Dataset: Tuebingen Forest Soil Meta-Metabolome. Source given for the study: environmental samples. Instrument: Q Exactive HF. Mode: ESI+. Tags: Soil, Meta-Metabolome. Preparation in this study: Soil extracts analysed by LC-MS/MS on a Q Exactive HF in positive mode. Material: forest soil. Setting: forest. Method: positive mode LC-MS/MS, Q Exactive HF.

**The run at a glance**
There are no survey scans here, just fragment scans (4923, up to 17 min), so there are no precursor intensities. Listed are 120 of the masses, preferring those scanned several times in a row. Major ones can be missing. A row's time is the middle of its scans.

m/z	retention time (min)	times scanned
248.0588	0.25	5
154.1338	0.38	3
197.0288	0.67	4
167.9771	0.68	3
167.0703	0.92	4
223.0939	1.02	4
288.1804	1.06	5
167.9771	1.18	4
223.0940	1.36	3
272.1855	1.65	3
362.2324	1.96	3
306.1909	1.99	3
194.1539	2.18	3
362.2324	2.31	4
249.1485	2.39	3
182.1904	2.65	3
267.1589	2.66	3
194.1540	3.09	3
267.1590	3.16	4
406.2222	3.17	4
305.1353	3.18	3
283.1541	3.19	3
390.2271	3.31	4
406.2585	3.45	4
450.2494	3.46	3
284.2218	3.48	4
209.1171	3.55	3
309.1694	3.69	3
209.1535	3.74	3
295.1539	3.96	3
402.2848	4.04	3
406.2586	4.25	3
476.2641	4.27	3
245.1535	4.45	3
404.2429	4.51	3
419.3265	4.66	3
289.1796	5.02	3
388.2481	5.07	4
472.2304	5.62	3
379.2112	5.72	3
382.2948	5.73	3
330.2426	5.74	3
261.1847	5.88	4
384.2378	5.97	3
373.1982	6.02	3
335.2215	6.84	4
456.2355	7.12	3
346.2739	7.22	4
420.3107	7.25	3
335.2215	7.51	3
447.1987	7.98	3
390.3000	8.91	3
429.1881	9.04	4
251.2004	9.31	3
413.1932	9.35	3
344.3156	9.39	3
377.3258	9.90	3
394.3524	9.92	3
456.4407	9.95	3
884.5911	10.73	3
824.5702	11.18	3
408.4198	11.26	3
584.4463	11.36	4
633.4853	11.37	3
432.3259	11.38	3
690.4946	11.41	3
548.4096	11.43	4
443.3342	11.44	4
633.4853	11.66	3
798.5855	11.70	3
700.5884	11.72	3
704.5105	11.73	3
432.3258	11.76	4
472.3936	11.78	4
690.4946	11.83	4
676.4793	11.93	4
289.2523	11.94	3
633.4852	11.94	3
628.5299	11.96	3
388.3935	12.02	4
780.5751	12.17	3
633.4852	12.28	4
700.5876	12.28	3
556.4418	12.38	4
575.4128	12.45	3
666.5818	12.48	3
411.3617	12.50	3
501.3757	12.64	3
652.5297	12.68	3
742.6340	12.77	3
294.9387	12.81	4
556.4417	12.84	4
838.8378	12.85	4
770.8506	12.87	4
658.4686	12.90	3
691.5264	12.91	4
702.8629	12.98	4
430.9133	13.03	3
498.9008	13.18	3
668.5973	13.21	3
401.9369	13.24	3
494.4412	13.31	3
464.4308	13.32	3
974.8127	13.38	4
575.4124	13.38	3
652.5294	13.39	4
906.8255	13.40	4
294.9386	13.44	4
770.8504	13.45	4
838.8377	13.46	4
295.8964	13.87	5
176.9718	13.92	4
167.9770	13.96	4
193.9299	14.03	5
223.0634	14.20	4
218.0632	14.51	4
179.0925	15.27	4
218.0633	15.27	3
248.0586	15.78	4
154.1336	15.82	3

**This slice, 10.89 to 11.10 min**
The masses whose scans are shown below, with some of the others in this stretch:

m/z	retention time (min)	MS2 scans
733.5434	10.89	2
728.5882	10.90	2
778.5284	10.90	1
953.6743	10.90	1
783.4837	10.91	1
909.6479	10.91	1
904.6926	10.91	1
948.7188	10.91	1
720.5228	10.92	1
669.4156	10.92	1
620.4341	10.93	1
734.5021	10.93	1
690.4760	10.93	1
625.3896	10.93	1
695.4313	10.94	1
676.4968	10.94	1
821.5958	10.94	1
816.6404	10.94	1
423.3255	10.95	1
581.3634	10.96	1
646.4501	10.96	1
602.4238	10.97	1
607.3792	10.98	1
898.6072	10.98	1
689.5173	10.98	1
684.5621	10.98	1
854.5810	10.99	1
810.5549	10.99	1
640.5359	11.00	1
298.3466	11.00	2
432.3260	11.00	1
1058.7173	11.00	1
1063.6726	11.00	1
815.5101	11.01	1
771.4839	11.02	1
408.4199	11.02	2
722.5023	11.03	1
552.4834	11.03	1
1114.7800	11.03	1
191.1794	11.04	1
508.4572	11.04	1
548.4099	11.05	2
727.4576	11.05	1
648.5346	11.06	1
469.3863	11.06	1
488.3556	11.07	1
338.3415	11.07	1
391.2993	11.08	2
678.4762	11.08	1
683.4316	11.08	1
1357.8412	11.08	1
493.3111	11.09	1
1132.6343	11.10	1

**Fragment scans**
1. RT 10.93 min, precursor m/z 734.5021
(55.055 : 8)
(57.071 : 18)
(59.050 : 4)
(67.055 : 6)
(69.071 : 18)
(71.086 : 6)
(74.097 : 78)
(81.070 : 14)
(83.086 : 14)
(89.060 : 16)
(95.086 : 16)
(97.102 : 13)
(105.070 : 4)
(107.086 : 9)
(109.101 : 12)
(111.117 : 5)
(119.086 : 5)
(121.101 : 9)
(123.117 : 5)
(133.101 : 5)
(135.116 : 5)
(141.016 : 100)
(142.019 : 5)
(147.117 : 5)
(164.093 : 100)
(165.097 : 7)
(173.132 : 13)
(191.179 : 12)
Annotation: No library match. No confident formula. Fragments with one fitting formula: 164.093 C7H10N5+, 119.086 C9H11+, 109.101 C8H13+, 107.086 C8H11+, 97.102 C7H13+, 95.086 C7H11+, 89.060 C4H9O2+, 83.086 C6H11+, 81.070 C6H9+, 74.097 C4H12N+, 67.055 C5H7+.

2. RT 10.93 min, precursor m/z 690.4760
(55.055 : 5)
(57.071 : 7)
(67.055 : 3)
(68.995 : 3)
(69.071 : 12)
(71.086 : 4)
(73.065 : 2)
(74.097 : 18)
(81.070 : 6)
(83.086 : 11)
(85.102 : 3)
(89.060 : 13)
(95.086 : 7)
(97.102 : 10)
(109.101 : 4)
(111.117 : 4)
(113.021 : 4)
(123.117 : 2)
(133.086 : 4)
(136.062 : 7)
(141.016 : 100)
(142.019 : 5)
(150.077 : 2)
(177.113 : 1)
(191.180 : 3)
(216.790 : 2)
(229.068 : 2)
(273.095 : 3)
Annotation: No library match. Tentative formulas, best first: C34H69NNaO11+, score 0.10. Fragments with one fitting formula: 136.062 C5H6N5+, 97.102 C7H13+, 95.086 C7H11+, 89.060 C4H9O2+, 83.086 C6H11+, 81.070 C6H9+.

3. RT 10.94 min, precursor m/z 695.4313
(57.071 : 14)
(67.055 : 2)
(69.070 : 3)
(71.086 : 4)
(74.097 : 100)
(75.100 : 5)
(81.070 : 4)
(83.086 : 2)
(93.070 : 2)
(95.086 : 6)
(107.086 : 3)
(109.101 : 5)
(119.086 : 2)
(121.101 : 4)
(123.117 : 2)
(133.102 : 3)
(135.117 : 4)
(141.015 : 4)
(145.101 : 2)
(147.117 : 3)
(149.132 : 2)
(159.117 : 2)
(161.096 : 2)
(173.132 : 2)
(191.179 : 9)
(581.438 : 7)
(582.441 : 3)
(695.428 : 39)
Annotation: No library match. No confident formula. Fragments with one fitting formula: 109.101 C8H13+, 95.086 C7H11+, 74.097 C4H12N+.

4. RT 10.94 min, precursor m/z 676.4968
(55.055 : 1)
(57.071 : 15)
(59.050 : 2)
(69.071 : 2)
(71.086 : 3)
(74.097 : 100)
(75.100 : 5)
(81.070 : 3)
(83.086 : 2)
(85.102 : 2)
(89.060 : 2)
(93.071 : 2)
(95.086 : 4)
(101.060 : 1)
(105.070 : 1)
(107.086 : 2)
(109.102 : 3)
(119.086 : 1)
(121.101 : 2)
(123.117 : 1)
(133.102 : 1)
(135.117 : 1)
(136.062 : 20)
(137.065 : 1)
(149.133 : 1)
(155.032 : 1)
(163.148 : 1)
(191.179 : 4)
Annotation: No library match. No confident formula. Fragments with one fitting formula: 136.062 C5H6N5+, 74.097 C4H12N+.

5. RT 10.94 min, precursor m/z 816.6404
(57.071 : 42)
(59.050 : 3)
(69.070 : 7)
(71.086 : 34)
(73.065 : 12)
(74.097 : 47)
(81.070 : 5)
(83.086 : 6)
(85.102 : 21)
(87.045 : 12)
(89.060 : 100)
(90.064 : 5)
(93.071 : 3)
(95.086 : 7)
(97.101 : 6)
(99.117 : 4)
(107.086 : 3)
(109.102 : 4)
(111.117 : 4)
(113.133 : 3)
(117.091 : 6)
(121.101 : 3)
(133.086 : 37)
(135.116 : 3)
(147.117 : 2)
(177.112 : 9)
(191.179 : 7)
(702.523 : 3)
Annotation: Ion formula C42H90NO13+; adduct and structure open. Confidence 0.98. Likely class: Organooxygen compounds.
Peaks:
57.071 = C4H9+
69.070 = C5H9+
71.086 = C5H11+
73.065 = C4H9O+
81.070 = C6H9+
83.086 = C6H11+
85.102 = C6H13+
87.045 = C4H7O2+
89.060 = C4H9O2+
95.086 = C7H11+
97.101 = C7H13+
109.102 = C8H13+
111.117 = C8H15+
117.091 = C6H13O2+
177.112 = C8H17O4+
191.179 = C14H23+

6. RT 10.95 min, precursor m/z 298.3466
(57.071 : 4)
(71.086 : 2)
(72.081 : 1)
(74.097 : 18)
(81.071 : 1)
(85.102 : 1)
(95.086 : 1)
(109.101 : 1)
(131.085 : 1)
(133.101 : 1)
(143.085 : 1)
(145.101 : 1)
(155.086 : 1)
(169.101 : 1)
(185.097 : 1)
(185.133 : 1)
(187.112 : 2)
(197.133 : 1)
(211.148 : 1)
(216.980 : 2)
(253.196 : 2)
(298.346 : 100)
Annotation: Ion formula C20H44N+; adduct and structure open. Confidence 1.00. Likely class: Organonitrogen compounds.
Peaks:
57.071 = C4H9+
71.086 = C5H11+
72.081 = C4H10N+
74.097 = C4H12N+
85.102 = C6H13+
298.346 = C20H44N+ (precursor)

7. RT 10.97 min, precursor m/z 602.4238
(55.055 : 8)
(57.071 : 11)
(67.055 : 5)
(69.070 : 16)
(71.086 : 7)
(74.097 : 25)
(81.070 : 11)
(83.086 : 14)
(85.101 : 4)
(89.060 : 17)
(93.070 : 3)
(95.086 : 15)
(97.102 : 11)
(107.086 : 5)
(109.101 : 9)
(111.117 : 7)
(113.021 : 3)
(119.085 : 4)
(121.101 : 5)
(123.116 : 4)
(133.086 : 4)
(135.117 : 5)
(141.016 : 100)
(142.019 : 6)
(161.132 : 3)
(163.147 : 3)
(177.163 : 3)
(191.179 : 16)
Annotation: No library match. Tentative formulas, best first: C30H61NNaO9+, score 0.08. Fragments with one fitting formula: 111.117 C8H15+, 109.101 C8H13+, 107.086 C8H11+, 97.102 C7H13+, 95.086 C7H11+, 89.060 C4H9O2+, 83.086 C6H11+, 81.070 C6H9+, 74.097 C4H12N+.

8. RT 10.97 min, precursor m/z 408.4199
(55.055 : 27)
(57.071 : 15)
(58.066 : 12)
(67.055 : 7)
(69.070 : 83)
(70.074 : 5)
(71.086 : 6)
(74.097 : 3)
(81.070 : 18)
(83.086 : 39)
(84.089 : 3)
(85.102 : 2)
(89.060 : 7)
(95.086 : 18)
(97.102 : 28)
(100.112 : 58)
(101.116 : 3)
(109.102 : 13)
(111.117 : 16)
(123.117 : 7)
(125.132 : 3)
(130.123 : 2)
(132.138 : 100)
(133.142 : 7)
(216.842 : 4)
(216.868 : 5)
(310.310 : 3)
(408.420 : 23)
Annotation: Tentative composition C27H54NO+. Confidence 0.51.
Peaks:
55.055 = C4H7+
57.071 = C4H9+
58.066 = C3H8N+
67.055 = C5H7+
69.070 = C5H9+
71.086 = C5H11+
81.070 = C6H9+
83.086 = C6H11+
95.086 = C7H11+
97.102 = C7H13+
100.112 = C6H14N+
109.102 = C8H13+
111.117 = C8H15+
132.138 = C7H18NO+
408.420 = C27H54NO+ (precursor)

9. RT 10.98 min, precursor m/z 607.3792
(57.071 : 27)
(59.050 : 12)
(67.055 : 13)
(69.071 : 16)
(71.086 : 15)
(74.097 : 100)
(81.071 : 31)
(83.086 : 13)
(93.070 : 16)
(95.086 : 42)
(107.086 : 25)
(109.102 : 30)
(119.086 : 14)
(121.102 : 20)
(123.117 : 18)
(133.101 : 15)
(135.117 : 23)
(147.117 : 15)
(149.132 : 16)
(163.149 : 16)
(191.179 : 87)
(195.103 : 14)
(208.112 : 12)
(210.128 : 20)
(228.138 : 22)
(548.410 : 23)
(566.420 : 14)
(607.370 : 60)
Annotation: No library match. No confident formula. Fragments with one fitting formula: 163.149 C12H19+, 149.132 C11H17+, 119.086 C9H11+, 109.102 C8H13+, 107.086 C8H11+, 95.086 C7H11+, 93.070 C7H9+, 83.086 C6H11+, 67.055 C5H7+.

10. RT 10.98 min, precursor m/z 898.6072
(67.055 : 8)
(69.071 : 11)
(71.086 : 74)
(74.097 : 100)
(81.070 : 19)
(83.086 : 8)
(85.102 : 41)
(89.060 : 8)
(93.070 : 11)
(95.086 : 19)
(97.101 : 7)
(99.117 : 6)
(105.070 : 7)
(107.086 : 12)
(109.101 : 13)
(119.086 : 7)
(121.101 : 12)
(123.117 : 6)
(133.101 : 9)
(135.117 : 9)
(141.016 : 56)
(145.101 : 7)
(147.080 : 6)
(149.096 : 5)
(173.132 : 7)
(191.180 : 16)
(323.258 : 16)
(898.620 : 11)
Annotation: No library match. No confident formula. Fragments with one fitting formula: 149.096 C10H13O+, 119.086 C9H11+, 109.101 C8H13+, 107.086 C8H11+, 105.070 C8H9+, 99.117 C7H15+, 97.101 C7H13+, 95.086 C7H11+, 93.070 C7H9+, 89.060 C4H9O2+, 85.102 C6H13+, 83.086 C6H11+, 81.070 C6H9+, 74.097 C4H12N+, 71.086 C5H11+, 67.055 C5H7+.

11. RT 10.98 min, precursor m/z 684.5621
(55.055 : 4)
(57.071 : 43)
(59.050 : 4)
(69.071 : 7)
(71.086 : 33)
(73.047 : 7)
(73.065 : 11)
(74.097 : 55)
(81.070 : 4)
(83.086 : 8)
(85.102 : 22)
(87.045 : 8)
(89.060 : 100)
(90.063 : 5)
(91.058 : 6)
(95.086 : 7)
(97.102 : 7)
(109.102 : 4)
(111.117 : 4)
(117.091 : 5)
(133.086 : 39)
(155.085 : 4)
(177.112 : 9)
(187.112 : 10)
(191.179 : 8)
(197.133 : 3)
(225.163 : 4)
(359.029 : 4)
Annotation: Ion formula C36H78NO10+; adduct and structure open. Confidence 0.99. Likely class: Organooxygen compounds.
Peaks:
57.071 = C4H9+
69.071 = C5H9+
71.086 = C5H11+
73.065 = C4H9O+
83.086 = C6H11+
85.102 = C6H13+
87.045 = C4H7O2+
95.086 = C7H11+
97.102 = C7H13+
117.091 = C6H13O2+
155.085 = C12H11+
187.112 = C13H15O+
191.179 = C14H23+

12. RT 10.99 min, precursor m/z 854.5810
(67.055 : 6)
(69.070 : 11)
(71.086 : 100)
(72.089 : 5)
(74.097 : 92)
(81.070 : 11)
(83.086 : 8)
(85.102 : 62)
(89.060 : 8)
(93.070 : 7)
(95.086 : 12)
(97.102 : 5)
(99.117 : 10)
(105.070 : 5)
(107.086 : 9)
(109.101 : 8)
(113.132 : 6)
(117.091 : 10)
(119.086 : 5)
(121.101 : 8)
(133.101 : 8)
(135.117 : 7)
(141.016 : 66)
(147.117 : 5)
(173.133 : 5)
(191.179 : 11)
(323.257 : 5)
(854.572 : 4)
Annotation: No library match. No confident formula. Fragments with one fitting formula: 119.086 C9H11+, 117.091 C6H13O2+, 113.132 C8H17+, 109.101 C8H13+, 107.086 C8H11+, 105.070 C8H9+, 99.117 C7H15+, 97.102 C7H13+, 95.086 C7H11+, 93.070 C7H9+, 89.060 C4H9O2+, 85.102 C6H13+, 83.086 C6H11+, 81.070 C6H9+, 74.097 C4H12N+, 71.086 C5H11+.

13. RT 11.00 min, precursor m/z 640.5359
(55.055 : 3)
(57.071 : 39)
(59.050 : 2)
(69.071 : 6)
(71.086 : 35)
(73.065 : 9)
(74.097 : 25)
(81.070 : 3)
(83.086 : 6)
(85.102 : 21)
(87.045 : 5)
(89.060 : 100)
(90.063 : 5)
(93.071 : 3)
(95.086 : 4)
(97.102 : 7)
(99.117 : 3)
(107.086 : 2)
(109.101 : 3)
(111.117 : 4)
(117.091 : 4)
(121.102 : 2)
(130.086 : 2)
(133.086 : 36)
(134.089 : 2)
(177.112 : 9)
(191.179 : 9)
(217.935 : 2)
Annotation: Ion formula C34H74NO9+; adduct and structure open. Confidence 0.98. Likely class: Organooxygen compounds.
Peaks:
57.071 = C4H9+
69.071 = C5H9+
71.086 = C5H11+
73.065 = C4H9O+
83.086 = C6H11+
85.102 = C6H13+
87.045 = C4H7O2+
95.086 = C7H11+
97.102 = C7H13+
117.091 = C6H13O2+
191.179 = C14H23+

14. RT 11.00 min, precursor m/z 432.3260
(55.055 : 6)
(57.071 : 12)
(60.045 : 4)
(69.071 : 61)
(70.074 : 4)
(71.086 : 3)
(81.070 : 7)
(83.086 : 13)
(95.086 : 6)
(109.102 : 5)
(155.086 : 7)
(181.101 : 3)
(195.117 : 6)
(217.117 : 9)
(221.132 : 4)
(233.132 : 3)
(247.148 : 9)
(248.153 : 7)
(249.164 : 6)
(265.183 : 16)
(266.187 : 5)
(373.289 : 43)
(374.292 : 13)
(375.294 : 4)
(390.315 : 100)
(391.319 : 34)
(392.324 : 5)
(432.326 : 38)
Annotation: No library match. No confident formula. Mass differences fit C2H2O to 390.315. Fragments with one fitting formula: 155.086 C12H11+, 109.102 C8H13+, 95.086 C7H11+, 83.086 C6H11+, 81.070 C6H9+.

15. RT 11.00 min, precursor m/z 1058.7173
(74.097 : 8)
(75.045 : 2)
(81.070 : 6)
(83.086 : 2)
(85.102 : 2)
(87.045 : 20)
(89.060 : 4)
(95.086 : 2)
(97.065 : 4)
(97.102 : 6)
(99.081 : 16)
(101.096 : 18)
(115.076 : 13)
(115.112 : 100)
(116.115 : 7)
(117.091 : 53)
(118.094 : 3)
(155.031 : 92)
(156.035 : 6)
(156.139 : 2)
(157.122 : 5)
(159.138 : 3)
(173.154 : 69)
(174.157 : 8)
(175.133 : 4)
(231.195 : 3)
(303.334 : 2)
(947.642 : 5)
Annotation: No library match. No confident formula. Fragments with one fitting formula: 173.154 C10H21O2+, 157.122 C9H17O2+, 117.091 C6H13O2+, 115.112 C7H15O+, 115.076 C6H11O2+, 101.096 C6H13O+, 99.081 C6H11O+, 97.102 C7H13+, 87.045 C4H7O2+, 81.070 C6H9+, 74.097 C4H12N+.

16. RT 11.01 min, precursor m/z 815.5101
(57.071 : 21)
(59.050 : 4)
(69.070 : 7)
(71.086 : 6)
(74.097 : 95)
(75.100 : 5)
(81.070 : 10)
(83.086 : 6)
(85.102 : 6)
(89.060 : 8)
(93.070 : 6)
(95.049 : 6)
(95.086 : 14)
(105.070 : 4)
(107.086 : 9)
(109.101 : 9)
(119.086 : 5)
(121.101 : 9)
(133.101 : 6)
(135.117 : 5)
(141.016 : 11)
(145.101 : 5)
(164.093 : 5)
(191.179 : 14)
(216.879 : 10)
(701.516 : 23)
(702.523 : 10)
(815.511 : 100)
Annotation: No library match. No confident formula. Fragments with one fitting formula: 119.086 C9H11+, 109.101 C8H13+, 107.086 C8H11+, 95.086 C7H11+, 95.049 C6H7O+, 93.070 C7H9+, 89.060 C4H9O2+, 85.102 C6H13+, 83.086 C6H11+, 74.097 C4H12N+, 71.086 C5H11+, 69.070 C5H9+.

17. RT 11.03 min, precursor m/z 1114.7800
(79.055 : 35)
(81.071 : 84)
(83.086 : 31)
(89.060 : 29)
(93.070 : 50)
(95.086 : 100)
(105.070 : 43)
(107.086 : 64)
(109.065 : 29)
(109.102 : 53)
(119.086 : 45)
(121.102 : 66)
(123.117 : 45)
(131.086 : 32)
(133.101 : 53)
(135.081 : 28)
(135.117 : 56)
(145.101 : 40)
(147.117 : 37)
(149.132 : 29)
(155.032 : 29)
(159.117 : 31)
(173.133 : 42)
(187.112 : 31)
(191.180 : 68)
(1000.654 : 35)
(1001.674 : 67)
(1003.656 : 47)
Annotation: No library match. No confident formula. Fragments with one fitting formula: 149.132 C11H17+, 135.081 C9H11O+, 119.086 C9H11+, 109.102 C8H13+, 109.065 C7H9O+, 107.086 C8H11+, 105.070 C8H9+, 95.086 C7H11+, 93.070 C7H9+, 89.060 C4H9O2+, 83.086 C6H11+, 79.055 C6H7+.

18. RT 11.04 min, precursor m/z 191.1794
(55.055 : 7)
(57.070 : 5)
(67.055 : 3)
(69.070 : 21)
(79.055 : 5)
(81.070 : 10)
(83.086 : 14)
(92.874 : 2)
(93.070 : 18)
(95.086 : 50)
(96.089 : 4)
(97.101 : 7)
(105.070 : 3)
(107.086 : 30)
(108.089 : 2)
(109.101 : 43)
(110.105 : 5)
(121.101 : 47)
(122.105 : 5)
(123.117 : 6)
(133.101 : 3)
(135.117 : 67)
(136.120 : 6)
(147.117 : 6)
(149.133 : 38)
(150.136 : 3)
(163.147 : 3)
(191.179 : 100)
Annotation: Ion formula C14H23+; adduct and structure open. Confidence 1.00.
Peaks:
55.055 = C4H7+ (C10H16 lost)
57.070 = C4H9+ (C10H14 lost)
67.055 = C5H7+ (C9H16 lost)
69.070 = C5H9+ (C9H14 lost)
79.055 = C6H7+ (C8H16 lost)
81.070 = C6H9+ (C8H14 lost)
83.086 = C6H11+ (C8H12 lost)
93.070 = C7H9+ (C7H14 lost)
95.086 = C7H11+ (C7H12 lost)
97.101 = C7H13+ (C7H10 lost)
105.070 = C8H9+ (C6H14 lost)
107.086 = C8H11+ (C6H12 lost)
109.101 = C8H13+ (C6H10 lost)
149.133 = C11H17+ (C3H6 lost)
191.179 = C14H23+ (precursor)

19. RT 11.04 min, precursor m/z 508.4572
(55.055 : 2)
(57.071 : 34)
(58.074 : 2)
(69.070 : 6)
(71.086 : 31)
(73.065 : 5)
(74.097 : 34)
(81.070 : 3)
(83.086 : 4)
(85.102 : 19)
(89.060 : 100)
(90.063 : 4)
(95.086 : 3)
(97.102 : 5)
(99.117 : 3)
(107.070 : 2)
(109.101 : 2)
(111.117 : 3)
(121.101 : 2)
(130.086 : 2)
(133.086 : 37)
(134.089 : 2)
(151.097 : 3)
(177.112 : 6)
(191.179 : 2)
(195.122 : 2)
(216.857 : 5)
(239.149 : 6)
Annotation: Ion formula C28H62NO6+; adduct and structure open. Confidence 0.98. Likely class: Organooxygen compounds.
Peaks:
57.071 = C4H9+
69.070 = C5H9+
71.086 = C5H11+
73.065 = C4H9O+
83.086 = C6H11+
85.102 = C6H13+
97.102 = C7H13+
239.149 = C10H23O6+

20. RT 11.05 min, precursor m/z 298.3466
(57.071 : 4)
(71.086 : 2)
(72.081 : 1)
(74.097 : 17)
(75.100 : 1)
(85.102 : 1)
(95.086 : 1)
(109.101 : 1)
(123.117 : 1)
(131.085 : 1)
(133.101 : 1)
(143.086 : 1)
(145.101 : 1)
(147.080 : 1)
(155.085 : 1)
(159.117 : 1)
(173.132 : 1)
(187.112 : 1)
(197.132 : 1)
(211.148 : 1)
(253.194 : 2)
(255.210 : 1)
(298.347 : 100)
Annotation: Ion formula C20H44N+; adduct and structure open. Confidence 1.00. Likely class: Organonitrogen compounds.
Peaks:
57.071 = C4H9+
71.086 = C5H11+
72.081 = C4H10N+
74.097 = C4H12N+
85.102 = C6H13+
298.347 = C20H44N+ (precursor)

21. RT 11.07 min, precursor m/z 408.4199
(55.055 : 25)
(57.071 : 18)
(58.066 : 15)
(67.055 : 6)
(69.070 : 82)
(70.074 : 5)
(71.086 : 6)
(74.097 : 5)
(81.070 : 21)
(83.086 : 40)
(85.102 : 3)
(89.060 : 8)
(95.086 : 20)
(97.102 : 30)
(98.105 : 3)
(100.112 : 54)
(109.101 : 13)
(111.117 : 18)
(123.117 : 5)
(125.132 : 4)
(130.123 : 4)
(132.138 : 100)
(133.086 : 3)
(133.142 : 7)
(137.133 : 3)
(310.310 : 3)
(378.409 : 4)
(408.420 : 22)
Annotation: Tentative composition C27H54NO+. Confidence 0.51.
Peaks:
55.055 = C4H7+
57.071 = C4H9+
58.066 = C3H8N+
67.055 = C5H7+
69.070 = C5H9+
71.086 = C5H11+
74.097 = C4H12N+
81.070 = C6H9+
83.086 = C6H11+
95.086 = C7H11+
97.102 = C7H13+
100.112 = C6H14N+
109.101 = C8H13+
111.117 = C8H15+
130.123 = C7H16NO+
132.138 = C7H18NO+
408.420 = C27H54NO+ (precursor)

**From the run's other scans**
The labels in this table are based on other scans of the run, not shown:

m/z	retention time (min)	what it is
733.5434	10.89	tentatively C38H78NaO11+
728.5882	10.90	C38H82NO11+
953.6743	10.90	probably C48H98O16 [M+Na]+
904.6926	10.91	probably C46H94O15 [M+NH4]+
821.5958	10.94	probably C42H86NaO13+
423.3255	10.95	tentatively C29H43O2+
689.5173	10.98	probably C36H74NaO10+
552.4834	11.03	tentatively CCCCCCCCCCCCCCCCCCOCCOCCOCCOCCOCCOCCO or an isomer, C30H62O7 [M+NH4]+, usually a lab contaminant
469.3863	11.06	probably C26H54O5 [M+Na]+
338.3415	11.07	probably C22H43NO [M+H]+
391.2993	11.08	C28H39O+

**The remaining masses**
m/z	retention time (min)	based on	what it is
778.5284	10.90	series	likely an ethoxylated polymer, in a series with steps of C2H4O
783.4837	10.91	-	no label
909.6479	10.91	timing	probably [M+Na]+ of the molecule that gives 904.6926 (C46H94O15)
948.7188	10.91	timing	probably [M+NH4]+ of the molecule that gives 953.6743 (C48H98O16)
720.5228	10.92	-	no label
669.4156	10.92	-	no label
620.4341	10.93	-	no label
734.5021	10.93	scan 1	no label
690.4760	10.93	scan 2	no label
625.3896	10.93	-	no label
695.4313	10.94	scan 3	no label
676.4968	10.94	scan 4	no label
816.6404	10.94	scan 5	C42H90NO13+
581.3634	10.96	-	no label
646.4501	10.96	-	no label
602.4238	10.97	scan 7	no label
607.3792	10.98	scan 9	no label
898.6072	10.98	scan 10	no label
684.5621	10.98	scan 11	C36H78NO10+
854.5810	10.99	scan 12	no label
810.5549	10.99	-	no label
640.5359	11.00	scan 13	C34H74NO9+
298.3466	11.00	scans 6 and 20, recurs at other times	C20H44N+ (perhaps background, or a peak's tail)
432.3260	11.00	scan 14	no label
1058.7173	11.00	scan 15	no label
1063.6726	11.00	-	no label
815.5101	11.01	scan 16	no label
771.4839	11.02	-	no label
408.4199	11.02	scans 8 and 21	tentatively C27H54NO+
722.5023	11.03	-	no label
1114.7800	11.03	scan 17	no label
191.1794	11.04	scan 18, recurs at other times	C14H23+ (perhaps background, or a peak's tail)
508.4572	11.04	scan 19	C28H62NO6+
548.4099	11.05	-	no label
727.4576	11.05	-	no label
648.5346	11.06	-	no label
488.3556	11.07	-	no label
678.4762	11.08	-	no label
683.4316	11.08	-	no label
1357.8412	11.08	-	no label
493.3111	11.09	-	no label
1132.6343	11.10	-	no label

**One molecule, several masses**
- At 10.90 min, 2 masses probably come from one molecule, C48H98O16: 953.6743 [M+Na]+ and 948.7188 [M+NH4]+.
- At 10.91 min, 2 masses probably come from one molecule, C46H94O15: 904.6926 [M+NH4]+ and 909.6479 [M+Na]+.